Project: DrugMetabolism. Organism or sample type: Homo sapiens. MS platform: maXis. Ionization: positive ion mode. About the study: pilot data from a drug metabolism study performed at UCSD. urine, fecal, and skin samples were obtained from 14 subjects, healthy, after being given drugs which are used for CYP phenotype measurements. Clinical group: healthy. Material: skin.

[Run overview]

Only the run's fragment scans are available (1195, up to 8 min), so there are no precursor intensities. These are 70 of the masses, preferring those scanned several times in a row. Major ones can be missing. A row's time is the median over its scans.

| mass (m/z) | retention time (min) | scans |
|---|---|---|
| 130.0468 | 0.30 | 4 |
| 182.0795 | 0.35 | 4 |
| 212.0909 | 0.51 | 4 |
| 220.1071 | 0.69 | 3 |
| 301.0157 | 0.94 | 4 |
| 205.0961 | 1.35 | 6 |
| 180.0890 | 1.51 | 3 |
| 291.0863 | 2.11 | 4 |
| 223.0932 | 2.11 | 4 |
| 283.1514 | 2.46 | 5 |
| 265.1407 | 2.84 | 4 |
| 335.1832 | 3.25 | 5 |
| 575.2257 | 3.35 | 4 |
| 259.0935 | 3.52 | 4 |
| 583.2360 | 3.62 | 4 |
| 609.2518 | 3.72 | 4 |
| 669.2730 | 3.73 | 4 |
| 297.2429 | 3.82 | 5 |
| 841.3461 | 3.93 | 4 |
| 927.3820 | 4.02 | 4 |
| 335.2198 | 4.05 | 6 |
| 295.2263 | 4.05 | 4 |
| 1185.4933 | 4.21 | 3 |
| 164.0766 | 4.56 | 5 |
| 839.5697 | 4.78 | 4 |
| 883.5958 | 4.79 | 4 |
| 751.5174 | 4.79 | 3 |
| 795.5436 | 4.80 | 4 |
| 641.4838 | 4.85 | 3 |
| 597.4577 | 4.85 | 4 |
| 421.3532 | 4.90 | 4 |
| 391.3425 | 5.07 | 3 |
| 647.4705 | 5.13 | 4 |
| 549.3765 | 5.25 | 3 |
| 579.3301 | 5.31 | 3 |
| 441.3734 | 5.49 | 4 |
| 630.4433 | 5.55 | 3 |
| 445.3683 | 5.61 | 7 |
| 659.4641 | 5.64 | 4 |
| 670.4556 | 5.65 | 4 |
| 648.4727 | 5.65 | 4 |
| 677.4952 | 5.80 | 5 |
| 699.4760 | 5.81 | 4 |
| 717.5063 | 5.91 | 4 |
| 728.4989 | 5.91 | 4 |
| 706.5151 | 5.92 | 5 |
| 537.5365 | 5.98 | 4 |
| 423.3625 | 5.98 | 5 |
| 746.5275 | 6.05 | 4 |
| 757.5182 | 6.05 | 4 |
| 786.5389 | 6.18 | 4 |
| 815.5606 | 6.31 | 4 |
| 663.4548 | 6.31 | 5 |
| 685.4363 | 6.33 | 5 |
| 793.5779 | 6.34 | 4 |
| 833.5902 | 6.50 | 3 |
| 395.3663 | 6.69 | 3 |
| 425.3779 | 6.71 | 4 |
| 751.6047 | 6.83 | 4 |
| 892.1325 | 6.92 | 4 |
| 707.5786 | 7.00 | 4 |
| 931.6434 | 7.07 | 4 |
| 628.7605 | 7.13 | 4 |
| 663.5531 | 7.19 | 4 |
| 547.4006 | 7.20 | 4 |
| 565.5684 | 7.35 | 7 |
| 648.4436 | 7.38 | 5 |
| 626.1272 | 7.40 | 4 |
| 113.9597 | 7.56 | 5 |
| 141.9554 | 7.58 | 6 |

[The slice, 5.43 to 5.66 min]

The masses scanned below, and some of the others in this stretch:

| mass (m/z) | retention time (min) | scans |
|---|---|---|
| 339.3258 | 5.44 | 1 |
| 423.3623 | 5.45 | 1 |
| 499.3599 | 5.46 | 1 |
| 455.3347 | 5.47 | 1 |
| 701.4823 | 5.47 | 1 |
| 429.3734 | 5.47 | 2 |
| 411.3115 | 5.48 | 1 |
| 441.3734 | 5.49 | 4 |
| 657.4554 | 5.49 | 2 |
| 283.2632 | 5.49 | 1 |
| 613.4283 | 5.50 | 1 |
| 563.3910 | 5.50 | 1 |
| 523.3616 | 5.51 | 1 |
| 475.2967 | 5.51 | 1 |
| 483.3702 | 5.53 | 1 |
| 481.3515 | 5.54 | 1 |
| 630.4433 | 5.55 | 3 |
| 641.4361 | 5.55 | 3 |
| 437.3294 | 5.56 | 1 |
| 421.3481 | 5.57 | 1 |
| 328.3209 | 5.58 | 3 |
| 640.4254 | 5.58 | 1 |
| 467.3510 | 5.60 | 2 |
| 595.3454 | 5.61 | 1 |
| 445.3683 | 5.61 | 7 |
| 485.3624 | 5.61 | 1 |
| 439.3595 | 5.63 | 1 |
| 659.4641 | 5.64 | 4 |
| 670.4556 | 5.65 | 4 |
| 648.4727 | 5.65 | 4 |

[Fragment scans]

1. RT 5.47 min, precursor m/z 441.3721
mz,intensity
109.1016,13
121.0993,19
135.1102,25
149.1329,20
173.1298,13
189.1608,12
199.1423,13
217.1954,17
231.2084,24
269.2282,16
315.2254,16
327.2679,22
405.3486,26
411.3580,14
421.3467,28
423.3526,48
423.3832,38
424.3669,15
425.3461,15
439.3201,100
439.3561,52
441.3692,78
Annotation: Best ion formula, uncertain: C30H49O2+.

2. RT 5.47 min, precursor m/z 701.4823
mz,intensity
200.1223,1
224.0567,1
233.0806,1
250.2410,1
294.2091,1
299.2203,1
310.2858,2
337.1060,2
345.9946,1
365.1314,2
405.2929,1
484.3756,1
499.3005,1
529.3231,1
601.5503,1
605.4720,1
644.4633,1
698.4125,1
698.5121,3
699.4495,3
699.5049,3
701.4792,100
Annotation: Best ion formula, uncertain: C36H70NaO11+. This scan alone may not settle the call.

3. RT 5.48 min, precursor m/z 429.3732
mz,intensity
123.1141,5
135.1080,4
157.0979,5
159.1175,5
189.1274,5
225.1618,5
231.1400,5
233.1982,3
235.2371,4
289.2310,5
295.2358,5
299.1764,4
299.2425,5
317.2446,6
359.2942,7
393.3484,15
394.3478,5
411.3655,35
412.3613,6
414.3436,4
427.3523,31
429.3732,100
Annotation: Best ion formula, uncertain: C29H49O2+.

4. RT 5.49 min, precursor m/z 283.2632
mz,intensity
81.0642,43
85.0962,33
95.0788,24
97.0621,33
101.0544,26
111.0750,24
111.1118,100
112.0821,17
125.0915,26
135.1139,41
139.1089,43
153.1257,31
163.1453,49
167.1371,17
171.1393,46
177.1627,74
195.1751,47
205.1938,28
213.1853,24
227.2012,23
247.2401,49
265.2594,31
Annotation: The ion is C18H35O2+. Much of the strong signal is not assigned to this ion.

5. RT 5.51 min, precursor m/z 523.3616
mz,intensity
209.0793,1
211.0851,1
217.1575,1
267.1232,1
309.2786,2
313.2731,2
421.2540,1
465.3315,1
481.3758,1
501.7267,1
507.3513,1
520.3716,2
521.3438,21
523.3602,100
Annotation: Best ion formula, uncertain: C28H52NaO7+. This scan alone may not settle the call.

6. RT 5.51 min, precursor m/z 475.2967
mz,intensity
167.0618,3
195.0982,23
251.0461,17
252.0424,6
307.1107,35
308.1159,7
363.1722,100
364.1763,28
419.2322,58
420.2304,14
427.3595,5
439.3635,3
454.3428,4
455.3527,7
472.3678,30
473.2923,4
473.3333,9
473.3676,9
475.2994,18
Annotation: Tentatively bis(2,4-ditert-butylphenyl) hydrogen phosphate, CC(C)(C)c1ccc(OP(=O)(O)Oc2ccc(C(C)(C)C)cc2C(C)(C)C)c(C(C)(C)C)c1 (C28H43O4P, [M+H]+). Confidence 0.57.
Peak formulas, by exact mass:
475.2994 C28H44O4P+ precursor
419.2322 C24H36O4P+ (loss of C4H8)
363.1722 C20H28O4P+
307.1107 C16H20O4P+
Structure candidates for C28H43O4P [M+H]+, most likely first:
bis(2,4-ditert-butylphenyl) hydrogen phosphate, CC(C)(C)c1ccc(OP(=O)(O)Oc2ccc(C(C)(C)C)cc2C(C)(C)C)c(C(C)(C)C)c1 (57%)
bis(3,5-ditert-butylphenyl) hydrogen phosphate, CC(C)(C)c1cc(OP(=O)(O)Oc2cc(C(C)(C)C)cc(C(C)(C)C)c2)cc(C(C)(C)C)c1 (4%)
not listed (39%)

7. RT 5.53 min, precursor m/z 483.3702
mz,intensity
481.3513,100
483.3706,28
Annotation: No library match. Formula candidates: C28H51O6+ 0.16.

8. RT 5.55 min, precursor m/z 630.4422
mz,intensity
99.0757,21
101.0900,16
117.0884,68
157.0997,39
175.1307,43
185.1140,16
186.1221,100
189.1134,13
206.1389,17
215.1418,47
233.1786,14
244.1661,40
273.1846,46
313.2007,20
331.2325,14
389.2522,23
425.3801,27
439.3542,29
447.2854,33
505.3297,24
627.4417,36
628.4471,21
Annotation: Best ion formula, uncertain: C36H60N3O6+. This spectrum alone may not be enough to confirm it. Confidence 0.55.
Peak formulas, by exact mass:
447.2854 C25H39N2O5+
425.3801 C30H49O+
313.2007 C17H29O5+
273.1846 C18H25O2+
215.1418 C15H19O+
206.1389 C9H20NO4+
186.1221 C8H16N3O2+
157.0997 C12H13+

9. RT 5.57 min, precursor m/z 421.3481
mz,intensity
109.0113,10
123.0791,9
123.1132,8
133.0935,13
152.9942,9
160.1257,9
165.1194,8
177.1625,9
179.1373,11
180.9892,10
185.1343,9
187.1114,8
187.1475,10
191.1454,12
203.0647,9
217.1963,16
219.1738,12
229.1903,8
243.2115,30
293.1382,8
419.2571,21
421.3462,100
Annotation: Best ion formula, uncertain: C30H45O+. This scan alone may not settle the call.

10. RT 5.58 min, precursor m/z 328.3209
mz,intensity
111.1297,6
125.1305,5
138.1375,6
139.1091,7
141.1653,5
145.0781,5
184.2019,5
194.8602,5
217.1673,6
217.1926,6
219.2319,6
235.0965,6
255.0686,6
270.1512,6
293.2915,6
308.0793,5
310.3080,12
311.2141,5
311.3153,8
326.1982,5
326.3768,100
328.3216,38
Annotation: Best ion formula, uncertain: C20H42NO2+. Much of the strong signal is not assigned to this ion.

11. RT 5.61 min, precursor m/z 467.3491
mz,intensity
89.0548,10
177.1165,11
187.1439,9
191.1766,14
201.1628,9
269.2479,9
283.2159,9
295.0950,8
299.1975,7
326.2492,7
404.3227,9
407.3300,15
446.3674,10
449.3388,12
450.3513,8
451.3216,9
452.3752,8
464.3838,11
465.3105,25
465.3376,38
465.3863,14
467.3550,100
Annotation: Best ion formula, uncertain: C31H47O3+. This scan alone may not settle the call.

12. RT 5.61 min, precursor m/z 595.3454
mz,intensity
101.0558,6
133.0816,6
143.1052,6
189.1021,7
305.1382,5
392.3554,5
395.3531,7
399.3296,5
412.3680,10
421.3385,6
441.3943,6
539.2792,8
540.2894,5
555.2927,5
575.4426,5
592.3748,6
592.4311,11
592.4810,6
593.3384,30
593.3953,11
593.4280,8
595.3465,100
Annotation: Best ion formula, uncertain: C30H52NaO10+. Another ion of the same compound would help confirm this.

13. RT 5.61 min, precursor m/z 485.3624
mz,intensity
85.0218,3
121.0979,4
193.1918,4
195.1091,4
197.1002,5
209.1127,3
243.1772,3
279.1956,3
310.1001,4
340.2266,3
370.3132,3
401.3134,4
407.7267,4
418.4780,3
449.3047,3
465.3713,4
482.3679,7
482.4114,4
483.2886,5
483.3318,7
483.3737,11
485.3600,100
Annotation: Best ion formula, uncertain: C29H50NaO4+. Another ion of the same compound would help confirm this.

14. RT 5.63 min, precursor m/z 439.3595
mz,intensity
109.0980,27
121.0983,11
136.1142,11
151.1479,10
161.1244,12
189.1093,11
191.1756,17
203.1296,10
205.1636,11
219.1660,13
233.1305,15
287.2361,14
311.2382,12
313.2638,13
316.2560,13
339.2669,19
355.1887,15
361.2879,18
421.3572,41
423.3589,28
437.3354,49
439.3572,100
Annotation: Best ion formula, uncertain: C30H47O2+. This scan alone may not settle the call. Much of the strong signal is not assigned to this ion.

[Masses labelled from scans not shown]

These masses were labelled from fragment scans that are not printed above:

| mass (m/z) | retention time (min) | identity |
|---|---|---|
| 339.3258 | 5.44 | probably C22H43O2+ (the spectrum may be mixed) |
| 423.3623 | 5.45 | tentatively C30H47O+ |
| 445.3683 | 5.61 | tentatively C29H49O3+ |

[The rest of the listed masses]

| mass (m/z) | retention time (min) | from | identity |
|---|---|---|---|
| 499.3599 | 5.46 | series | probably an ethoxylated polymer, one of a series 44.026 Da apart in neutral mass |
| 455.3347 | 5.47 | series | probably an ethoxylated polymer, one of a series 44.026 Da apart in neutral mass |
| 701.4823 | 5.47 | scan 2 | tentatively C36H70NaO11+, in a PEG-type series, so probably a contaminant |
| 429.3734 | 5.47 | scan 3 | tentatively C29H49O2+ |
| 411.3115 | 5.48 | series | probably an ethoxylated polymer, one of a series 44.026 Da apart in neutral mass |
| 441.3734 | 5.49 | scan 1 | tentatively C30H49O2+ |
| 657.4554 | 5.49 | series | probably an ethoxylated polymer, one of a series 44.026 Da apart in neutral mass |
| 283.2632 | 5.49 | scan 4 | probably C18H35O2+ (the spectrum may be mixed) |
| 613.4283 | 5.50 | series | probably an ethoxylated polymer, one of a series 44.026 Da apart in neutral mass |
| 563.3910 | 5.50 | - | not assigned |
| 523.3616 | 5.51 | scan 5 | tentatively C28H52NaO7+ |
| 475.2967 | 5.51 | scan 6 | tentatively bis(2,4-ditert-butylphenyl) hydrogen phosphate, C28H43O4P [M+H]+, usually a lab contaminant |
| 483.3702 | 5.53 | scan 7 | not assigned |
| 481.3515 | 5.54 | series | probably an ethoxylated polymer, one of a series 44.026 Da apart in neutral mass |
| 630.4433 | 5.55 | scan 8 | tentatively C36H60N3O6+ |
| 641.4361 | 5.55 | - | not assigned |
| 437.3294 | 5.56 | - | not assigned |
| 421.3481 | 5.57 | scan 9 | tentatively C30H45O+ |
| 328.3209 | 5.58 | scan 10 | tentatively C20H42NO2+ (the spectrum may be mixed) |
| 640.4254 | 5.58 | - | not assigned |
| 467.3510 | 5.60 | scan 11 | tentatively C31H47O3+ |
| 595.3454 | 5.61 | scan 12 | tentatively C30H52NaO10+ |
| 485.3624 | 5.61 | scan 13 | tentatively C29H50NaO4+ |
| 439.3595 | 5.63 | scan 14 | tentatively C30H47O2+ (the spectrum may be mixed) |
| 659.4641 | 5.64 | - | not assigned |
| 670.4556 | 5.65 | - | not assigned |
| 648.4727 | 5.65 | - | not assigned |